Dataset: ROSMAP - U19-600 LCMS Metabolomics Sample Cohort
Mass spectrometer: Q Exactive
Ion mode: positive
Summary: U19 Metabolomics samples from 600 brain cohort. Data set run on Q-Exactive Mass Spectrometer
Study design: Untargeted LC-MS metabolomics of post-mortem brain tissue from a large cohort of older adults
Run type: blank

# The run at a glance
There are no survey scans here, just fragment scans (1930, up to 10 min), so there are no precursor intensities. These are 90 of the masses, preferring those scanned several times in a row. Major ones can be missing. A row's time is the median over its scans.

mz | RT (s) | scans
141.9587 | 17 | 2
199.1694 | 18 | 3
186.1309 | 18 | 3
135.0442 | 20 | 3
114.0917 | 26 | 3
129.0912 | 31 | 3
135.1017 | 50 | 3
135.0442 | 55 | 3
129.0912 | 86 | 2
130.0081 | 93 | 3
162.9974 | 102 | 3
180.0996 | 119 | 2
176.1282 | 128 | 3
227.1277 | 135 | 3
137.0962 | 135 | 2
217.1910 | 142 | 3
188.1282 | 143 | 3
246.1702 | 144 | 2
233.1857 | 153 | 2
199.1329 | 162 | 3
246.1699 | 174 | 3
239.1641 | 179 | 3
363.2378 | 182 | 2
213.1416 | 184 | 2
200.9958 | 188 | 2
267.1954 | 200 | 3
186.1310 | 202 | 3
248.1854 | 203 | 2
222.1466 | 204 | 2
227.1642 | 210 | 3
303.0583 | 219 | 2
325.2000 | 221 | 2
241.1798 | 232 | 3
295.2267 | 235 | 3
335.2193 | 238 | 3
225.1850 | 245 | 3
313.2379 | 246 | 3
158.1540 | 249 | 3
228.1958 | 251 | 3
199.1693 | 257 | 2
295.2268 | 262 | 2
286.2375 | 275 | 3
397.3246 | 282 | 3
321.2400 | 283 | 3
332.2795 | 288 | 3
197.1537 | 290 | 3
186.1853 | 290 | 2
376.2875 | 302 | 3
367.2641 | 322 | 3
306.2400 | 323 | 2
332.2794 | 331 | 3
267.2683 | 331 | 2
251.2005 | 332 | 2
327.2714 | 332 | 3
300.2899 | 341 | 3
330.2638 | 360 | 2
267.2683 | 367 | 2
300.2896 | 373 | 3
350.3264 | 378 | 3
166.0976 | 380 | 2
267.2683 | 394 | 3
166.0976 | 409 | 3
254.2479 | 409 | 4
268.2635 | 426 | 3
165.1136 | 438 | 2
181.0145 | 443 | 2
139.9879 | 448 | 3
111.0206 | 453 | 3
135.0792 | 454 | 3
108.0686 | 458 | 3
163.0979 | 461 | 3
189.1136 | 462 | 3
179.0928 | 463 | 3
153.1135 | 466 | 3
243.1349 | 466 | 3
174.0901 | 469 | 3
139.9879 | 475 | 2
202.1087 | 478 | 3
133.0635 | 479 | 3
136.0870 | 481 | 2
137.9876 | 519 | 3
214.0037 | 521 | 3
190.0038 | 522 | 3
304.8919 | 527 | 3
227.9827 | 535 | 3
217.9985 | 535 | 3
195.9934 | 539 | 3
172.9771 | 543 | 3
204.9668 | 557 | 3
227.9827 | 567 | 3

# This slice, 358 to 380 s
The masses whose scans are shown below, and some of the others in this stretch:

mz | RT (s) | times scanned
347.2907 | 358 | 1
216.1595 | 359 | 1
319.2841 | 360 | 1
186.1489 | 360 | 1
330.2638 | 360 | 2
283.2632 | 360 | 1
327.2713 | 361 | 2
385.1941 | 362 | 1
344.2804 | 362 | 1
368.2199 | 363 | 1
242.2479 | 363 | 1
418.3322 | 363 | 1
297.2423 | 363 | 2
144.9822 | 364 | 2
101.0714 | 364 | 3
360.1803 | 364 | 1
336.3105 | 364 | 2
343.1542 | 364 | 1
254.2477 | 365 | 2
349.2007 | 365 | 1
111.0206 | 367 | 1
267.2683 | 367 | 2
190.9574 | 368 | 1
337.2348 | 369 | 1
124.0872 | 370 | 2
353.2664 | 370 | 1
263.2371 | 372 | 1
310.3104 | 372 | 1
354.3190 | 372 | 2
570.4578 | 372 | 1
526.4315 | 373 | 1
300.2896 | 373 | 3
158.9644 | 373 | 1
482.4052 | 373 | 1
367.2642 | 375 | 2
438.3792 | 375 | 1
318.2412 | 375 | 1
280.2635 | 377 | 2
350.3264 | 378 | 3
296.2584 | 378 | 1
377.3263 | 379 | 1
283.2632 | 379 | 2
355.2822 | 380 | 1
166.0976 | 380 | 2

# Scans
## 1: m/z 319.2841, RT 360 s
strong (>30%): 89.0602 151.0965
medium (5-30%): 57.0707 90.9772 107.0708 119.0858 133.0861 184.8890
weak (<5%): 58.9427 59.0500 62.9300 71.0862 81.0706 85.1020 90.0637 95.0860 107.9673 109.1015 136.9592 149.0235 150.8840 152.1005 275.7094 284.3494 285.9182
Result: [M+H]+ of C18H38O4; probably Triethylene Glycol Monododecyl Ether, CCCCCCCCCCCCOCCOCCOCCO or a near isomer. (p = 0.78). Likely class: Organooxygen compounds.
Fragment ions: 151.0965 = C6H15O4+ | 119.0858 = C9H11+ | 107.0708 = C4H11O3+ | 95.0860 = C7H11+ | 57.0707 = C4H9+

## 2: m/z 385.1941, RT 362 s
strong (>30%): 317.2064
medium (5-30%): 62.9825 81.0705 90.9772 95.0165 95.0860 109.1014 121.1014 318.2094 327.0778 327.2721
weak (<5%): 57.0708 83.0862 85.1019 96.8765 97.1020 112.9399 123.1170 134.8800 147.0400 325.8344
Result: Small ions: 121.1014 C9H13+, 109.1014 C8H13+, 95.0860 C7H11+, 81.0705 C6H9+. Formula candidates: C22H29N2O2S+, score 0.32. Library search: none.

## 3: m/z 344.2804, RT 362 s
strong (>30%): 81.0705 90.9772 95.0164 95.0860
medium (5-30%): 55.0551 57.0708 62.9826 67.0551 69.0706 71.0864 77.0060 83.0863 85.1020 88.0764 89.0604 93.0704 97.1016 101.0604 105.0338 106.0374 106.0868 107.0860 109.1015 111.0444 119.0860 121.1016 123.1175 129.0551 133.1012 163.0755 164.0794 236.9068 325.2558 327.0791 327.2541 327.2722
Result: Best ion formula, uncertain: C19H38NO4+. A better scan would help confirm this. (p = 0.84).
Fragment ions: 327.2541 = C19H35O4+ loss of NH3 | 163.0755 = C10H11O2+ | 133.1012 = C10H13+ | 129.0551 = C6H9O3+ | 123.1175 = C9H15+ | 121.1016 = C9H13+ | 119.0860 = C9H11+ | 111.0444 = C6H7O2+ | 109.1015 = C8H13+ | 107.0860 = C8H11+ | 106.0868 = C4H12NO2+ | 105.0338 = C7H5O+ | 101.0604 = C5H9O2+ | 97.1016 = C7H13+ | 95.0860 = C7H11+ | 93.0704 = C7H9+ | 88.0764 = C4H10NO+ | 85.1020 = C6H13+ | 83.0863 = C6H11+ | 81.0705 = C6H9+ | 71.0864 = C5H11+ | 69.0706 = C5H9+ | 67.0551 = C5H7+ | 57.0708 = C4H9+ | 55.0551 = C4H7+

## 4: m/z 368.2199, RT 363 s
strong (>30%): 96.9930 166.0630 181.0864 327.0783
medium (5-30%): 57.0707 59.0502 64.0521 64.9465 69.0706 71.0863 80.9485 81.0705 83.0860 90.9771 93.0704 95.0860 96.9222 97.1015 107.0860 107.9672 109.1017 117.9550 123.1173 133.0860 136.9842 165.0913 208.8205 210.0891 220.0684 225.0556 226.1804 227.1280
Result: Composition C18H35KNO4+; not identified further. Another ion of the same compound would help confirm this. (p = 0.92).
Fragment ions: 227.1280 = C12H19O4+ | 226.1804 = C13H24NO2+ | 210.0891 = C9H17KNO2+ | 181.0864 = C10H13O3+ | 166.0630 = C7H13KNO+ | 165.0913 = C10H13O2+ | 123.1173 = C9H15+ | 109.1017 = C8H13+ | 107.0860 = C8H11+ | 97.1015 = C7H13+ | 96.9930 = C4HO3+ | 95.0860 = C7H11+ | 93.0704 = C7H9+ | 83.0860 = C6H11+ | 81.0705 = C6H9+ | 71.0863 = C5H11+ | 69.0706 = C5H9+ | 59.0502 = C3H7O+ | 57.0707 = C4H9+

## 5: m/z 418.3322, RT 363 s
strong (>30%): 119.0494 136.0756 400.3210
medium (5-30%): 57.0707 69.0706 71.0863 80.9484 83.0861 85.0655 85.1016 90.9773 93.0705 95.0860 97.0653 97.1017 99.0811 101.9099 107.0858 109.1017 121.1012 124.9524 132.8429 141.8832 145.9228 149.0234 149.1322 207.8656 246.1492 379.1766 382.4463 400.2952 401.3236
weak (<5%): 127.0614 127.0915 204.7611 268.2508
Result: C26H44NO3+; most likely C26H43NO3 as [M+H]+. No structure assigned. (p = 0.91).
Fragment ions: 246.1492 = C15H20NO2+ | 149.1322 = C11H17+ | 149.0234 = C8H5O3+ | 136.0756 = C8H10NO+ | 121.1012 = C9H13+ | 119.0494 = C8H7O+ | 109.1017 = C8H13+ | 107.0858 = C8H11+ | 99.0811 = C6H11O+ | 97.1017 = C7H13+ | 97.0653 = C6H9O+ | 95.0860 = C7H11+ | 93.0705 = C7H9+ | 85.1016 = C6H13+ | 85.0655 = C5H9O+ | 83.0861 = C6H11+ | 71.0863 = C5H11+ | 69.0706 = C5H9+ | 57.0707 = C4H9+

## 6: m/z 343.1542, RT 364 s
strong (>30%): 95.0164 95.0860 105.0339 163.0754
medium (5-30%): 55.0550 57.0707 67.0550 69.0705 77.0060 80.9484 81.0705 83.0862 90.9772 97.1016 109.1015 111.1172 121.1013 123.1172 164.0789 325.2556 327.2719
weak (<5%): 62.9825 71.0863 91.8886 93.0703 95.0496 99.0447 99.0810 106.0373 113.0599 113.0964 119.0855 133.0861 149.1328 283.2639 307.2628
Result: Tentatively Di(propylene glycol) dibenzoate, CC(COCC(C)OC(=O)c1ccccc1)OC(=O)c1ccccc1 or a related isomer (C20H22O5, [M+H]+). (p = 0.63). Likely class: Benzene and substituted derivatives.
Possible structures for C20H22O5 [M+H]+ (probability): 0.28 Di(propylene glycol) dibenzoate, CC(COCC(C)OC(=O)c1ccccc1)OC(=O)c1ccccc1 | 0.18 2-(2-benzoyloxypropoxy)propyl benzoate, CC(COC(=O)c1ccccc1)OCC(C)OC(=O)c1ccccc1 | 0.09 3-(3-benzoyloxypropoxy)propyl benzoate, O=C(OCCCOCCCOC(=O)c1ccccc1)c1ccccc1 | 0.04 1-(1-benzoyloxypropoxy)propyl benzoate, CCC(OC(=O)c1ccccc1)OC(CC)OC(=O)c1ccccc1 | 0.41 other
Fragment ions: 163.0754 = C10H11O2+ | 123.1172 = C9H15+ | 121.1013 = C9H13+ | 111.1172 = C8H15+ | 109.1015 = C8H13+ | 105.0339 = C7H5O+ | 99.0447 = C5H7O2+ | 97.1016 = C7H13+ | 95.0860 = C7H11+ | 83.0862 = C6H11+ | 81.0705 = C6H9+ | 69.0705 = C5H9+ | 67.0550 = C5H7+ | 57.0707 = C4H9+ | 55.0550 = C4H7+

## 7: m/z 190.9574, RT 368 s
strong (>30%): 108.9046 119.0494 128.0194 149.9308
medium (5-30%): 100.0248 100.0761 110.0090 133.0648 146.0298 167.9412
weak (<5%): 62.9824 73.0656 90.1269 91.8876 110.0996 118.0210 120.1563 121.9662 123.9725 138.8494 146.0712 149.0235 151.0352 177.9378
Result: No confident formula. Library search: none.

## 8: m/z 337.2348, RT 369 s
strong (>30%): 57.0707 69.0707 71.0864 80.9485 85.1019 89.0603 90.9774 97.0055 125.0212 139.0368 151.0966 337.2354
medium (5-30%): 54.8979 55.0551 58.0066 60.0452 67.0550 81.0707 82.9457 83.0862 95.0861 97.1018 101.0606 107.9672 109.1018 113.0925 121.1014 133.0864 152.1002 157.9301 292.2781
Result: Best ion formula, uncertain: C18H34NaO4+. Another ion of the same compound would help confirm this. (p = 0.75).
Fragment ions: 337.2354 = C18H34NaO4+ (precursor) | 151.0966 = C6H15O4+ | 139.0368 = C5H8NaO3+ | 125.0212 = C4H6NaO3+ | 121.1014 = C9H13+ | 109.1018 = C8H13+ | 101.0606 = C5H9O2+ | 97.1018 = C7H13+ | 95.0861 = C7H11+ | 85.1019 = C6H13+ | 83.0862 = C6H11+ | 81.0707 = C6H9+ | 71.0864 = C5H11+ | 69.0707 = C5H9+ | 67.0550 = C5H7+ | 57.0707 = C4H9+ | 55.0551 = C4H7+

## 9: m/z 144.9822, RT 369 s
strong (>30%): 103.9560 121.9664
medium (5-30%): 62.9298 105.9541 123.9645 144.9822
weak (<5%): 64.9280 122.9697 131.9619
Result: Reads as inorganic or metal-containing ion. (p = 0.80)

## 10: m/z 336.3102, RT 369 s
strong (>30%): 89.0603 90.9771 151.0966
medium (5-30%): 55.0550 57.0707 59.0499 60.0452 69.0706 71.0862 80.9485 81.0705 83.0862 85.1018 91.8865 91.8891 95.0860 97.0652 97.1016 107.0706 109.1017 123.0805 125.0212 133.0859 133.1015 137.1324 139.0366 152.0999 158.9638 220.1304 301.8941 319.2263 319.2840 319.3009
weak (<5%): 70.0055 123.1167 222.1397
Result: Appears at about the same time as scan 1, and the two masses fit one molecule, C18H38O4, as [M+H]+ there and [M+NH4]+ here. [M+NH4]+ of C18H38O4; probably Triethylene Glycol Monododecyl Ether, CCCCCCCCCCCCOCCOCCOCCO or a near isomer. (p = 0.74). Likely class: Organooxygen compounds.
Fragment ions: 151.0966 = C6H15O4+ | 137.1324 = C10H17+ | 133.1015 = C10H13+ | 123.1167 = C9H15+ | 123.0805 = C8H11O+ | 109.1017 = C8H13+ | 107.0706 = C4H11O3+ | 97.1016 = C7H13+ | 97.0652 = C6H9O+ | 95.0860 = C7H11+ | 85.1018 = C6H13+ | 83.0862 = C6H11+ | 81.0705 = C6H9+ | 71.0862 = C5H11+ | 69.0706 = C5H9+ | 59.0499 = C3H7O+ | 57.0707 = C4H9+ | 55.0550 = C4H7+

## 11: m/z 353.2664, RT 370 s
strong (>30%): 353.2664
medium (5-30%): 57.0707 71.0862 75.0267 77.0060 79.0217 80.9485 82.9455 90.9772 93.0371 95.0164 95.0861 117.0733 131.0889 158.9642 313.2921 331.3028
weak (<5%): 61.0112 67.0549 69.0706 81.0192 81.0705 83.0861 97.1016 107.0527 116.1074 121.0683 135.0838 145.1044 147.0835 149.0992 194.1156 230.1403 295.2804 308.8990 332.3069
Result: Small ions: 116.1074 C6H14NO+, 97.1016 C7H13+, 95.0861 C7H11+, 83.0861 C6H11+, 81.0705 C6H9+, 71.0862 C5H11+, 69.0706 C5H9+, 67.0549 C5H7+. No confident formula. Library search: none.

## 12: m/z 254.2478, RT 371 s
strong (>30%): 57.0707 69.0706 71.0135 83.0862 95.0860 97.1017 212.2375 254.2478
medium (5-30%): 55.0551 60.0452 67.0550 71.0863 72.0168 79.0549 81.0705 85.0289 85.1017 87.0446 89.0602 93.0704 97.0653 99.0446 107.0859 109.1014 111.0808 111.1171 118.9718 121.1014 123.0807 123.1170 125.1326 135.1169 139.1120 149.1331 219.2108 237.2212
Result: Composition C16H32NO+; not identified further. (p = 1.00).
Fragment ions: 254.2478 = C16H32NO+ (precursor) | 237.2212 = C16H29O+ loss of NH3 | 219.2108 = C16H27+ loss of H2O + NH3 | 212.2375 = C14H30N+ loss of C2H2O | 139.1120 = C9H15O+ | 135.1169 = C10H15+ | 125.1326 = C9H17+ | 123.1170 = C9H15+ | 123.0807 = C8H11O+ | 121.1014 = C9H13+ | 111.1171 = C8H15+ | 111.0808 = C7H11O+ | 109.1014 = C8H13+ | 107.0859 = C8H11+ | 97.1017 = C7H13+ | 97.0653 = C6H9O+ | 95.0860 = C7H11+ | 93.0704 = C7H9+ | 85.1017 = C6H13+ | 83.0862 = C6H11+ | 81.0705 = C6H9+ | 79.0549 = C6H7+ | 71.0863 = C5H11+ | 69.0706 = C5H9+ | 67.0550 = C5H7+ | 60.0452 = C2H6NO+ | 57.0707 = C4H9+ | 55.0551 = C4H7+

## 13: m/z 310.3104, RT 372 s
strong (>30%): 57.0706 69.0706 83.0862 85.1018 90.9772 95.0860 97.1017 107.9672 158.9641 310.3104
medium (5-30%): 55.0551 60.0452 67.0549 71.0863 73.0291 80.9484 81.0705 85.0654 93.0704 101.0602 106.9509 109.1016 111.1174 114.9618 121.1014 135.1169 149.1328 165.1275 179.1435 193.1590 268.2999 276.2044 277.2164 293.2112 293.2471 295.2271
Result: C20H40NO+; most likely C20H39NO as [M+H]+. No structure assigned. (p = 0.77).
Fragment ions: 310.3104 = C20H40NO+ (precursor) | 268.2999 = C18H38N+ loss of C2H2O | 165.1275 = C11H17O+ | 149.1328 = C11H17+ | 135.1169 = C10H15+ | 121.1014 = C9H13+ | 111.1174 = C8H15+ | 109.1016 = C8H13+ | 97.1017 = C7H13+ | 95.0860 = C7H11+ | 93.0704 = C7H9+ | 85.1018 = C6H13+ | 85.0654 = C5H9O+ | 83.0862 = C6H11+ | 81.0705 = C6H9+ | 71.0863 = C5H11+ | 69.0706 = C5H9+ | 67.0549 = C5H7+ | 60.0452 = C2H6NO+ | 57.0706 = C4H9+ | 55.0551 = C4H7+

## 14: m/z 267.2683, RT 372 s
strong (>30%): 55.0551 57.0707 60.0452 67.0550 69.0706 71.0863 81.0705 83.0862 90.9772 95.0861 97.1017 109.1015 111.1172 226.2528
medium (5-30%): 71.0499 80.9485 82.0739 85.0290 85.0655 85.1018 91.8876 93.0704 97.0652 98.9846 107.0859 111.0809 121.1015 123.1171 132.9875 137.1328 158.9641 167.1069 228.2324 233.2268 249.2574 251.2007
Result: Tentatively the lipid FOH 18:2 (C18H34O, [M+H]+). (p = 0.51).
Fragment ions: 233.2268 = C17H29+ | 137.1328 = C10H17+ | 123.1171 = C9H15+ | 121.1015 = C9H13+ | 111.1172 = C8H15+ | 111.0809 = C7H11O+ | 109.1015 = C8H13+ | 107.0859 = C8H11+ | 97.1017 = C7H13+ | 97.0652 = C6H9O+ | 95.0861 = C7H11+ | 93.0704 = C7H9+ | 85.1018 = C6H13+ | 85.0655 = C5H9O+ | 83.0862 = C6H11+ | 81.0705 = C6H9+ | 71.0863 = C5H11+ | 71.0499 = C4H7O+ | 69.0706 = C5H9+ | 67.0550 = C5H7+ | 57.0707 = C4H9+ | 55.0551 = C4H7+

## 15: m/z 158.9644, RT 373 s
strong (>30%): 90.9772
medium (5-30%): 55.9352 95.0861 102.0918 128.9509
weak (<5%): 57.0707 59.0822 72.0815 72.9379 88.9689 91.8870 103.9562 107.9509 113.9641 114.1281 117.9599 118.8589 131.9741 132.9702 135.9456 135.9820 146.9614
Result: Reads as salt cluster ion. (p = 0.80)

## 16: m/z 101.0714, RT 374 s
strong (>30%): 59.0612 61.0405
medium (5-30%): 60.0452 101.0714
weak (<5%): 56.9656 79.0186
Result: C4H9N2O+; most likely C4H8N2O as [M+H]+. No structure assigned. (p = 0.79). Likely class: Carboxylic acids and derivatives.
Possible structures for C4H8N2O [M+H]+ (probability): 0.20 N-(1-aminoethylidene)acetamide, CC(=O)N=C(C)N | 0.05 N-(methyliminomethyl)acetamide, CN=CNC(C)=O | 0.75 other
Fragment ions: 101.0714 = C4H9N2O+ (precursor) | 60.0452 = C2H6NO+ loss of C2H3N | 59.0612 = C2H7N2+ loss of C2H2O

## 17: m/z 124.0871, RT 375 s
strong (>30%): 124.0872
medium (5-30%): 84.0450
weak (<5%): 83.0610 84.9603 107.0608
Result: Best ion formula, uncertain: C6H10N3+.

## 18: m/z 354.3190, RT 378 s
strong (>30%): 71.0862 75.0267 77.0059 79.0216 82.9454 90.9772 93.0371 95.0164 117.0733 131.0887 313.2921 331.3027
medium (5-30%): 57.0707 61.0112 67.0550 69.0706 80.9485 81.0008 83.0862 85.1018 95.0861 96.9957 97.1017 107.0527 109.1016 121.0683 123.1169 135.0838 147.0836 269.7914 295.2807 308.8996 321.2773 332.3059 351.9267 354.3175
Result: Small ions: 123.1169 C9H15+, 109.1016 C8H13+, 97.1017 C7H13+, 95.0861 C7H11+, 85.1018 C6H13+, 83.0862 C6H11+, 71.0862 C5H11+. No confident formula. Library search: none.

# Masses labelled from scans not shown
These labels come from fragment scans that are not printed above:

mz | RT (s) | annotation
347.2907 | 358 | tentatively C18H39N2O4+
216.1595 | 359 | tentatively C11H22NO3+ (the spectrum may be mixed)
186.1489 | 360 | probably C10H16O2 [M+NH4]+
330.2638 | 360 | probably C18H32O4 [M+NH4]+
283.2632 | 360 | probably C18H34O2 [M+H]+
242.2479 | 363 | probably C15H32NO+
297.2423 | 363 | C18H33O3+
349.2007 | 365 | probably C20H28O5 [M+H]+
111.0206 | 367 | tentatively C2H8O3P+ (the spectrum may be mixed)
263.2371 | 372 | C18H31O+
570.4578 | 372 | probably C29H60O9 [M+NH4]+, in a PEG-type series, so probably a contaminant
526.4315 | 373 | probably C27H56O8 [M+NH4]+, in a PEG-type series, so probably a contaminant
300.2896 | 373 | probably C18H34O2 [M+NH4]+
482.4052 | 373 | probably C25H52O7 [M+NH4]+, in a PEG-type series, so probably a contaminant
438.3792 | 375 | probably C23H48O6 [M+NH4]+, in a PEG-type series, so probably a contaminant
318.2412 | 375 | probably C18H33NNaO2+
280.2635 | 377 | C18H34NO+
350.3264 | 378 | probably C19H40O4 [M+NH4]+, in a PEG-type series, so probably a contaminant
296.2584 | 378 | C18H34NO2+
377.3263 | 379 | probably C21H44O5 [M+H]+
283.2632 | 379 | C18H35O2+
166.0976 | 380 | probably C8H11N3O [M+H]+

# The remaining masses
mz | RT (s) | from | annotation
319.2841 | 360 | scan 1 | likely Triethylene Glycol Monododecyl Ether or an isomer, C18H38O4 [M+H]+, usually a lab contaminant
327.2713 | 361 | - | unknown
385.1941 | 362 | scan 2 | unknown
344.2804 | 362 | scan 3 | tentatively C19H38NO4+
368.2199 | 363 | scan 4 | probably C18H35KNO4+
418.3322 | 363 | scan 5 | probably C26H43NO3 [M+H]+
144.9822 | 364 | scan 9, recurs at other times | probably an inorganic or metal-containing ion (perhaps background, or a peak's tail)
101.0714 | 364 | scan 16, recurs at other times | probably C4H8N2O [M+H]+ (perhaps background, or a peak's tail)
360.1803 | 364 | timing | probably [M+NH4]+ of the molecule that gives 343.1542 (tentatively Di(propylene glycol) dibenzoate or an isomer), usually a lab contaminant
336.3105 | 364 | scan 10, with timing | probably [M+NH4]+ of the molecule that gives 319.2841 (likely Triethylene Glycol Monododecyl Ether or an isomer), usually a lab contaminant
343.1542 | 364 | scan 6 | tentatively Di(propylene glycol) dibenzoate or an isomer, C20H22O5 [M+H]+, usually a lab contaminant
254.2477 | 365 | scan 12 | C16H32NO+
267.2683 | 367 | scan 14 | tentatively FOH 18:2, C18H34O [M+H]+
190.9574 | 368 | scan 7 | unknown
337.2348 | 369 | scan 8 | tentatively C18H34NaO4+
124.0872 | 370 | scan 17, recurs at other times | tentatively C6H10N3+ (perhaps background, or a peak's tail)
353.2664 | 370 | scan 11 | unknown
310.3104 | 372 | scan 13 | probably C20H39NO [M+H]+
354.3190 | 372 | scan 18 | unknown
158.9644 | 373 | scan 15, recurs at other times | probably a salt cluster ion (perhaps background, or a peak's tail)
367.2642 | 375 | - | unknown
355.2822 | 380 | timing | probably [M+Na]+ of the molecule that gives 350.3264 (C19H40O4), in a PEG-type series, so probably a contaminant

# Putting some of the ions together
- At 360 s, 2 masses probably come from one molecule, likely Triethylene Glycol Monododecyl Ether or an isomer (C18H38O4), usually a lab contaminant: 319.2841 [M+H]+ and 336.3105 [M+NH4]+.
- At 364 s, 2 masses probably come from one molecule, tentatively Di(propylene glycol) dibenzoate or an isomer (C20H22O5), usually a lab contaminant: 343.1542 [M+H]+ and 360.1803 [M+NH4]+.
- At 378 s, 2 masses probably come from one molecule, C19H40O4, in a PEG-type series, so probably a contaminant: 350.3264 [M+NH4]+ and 355.2822 [M+Na]+.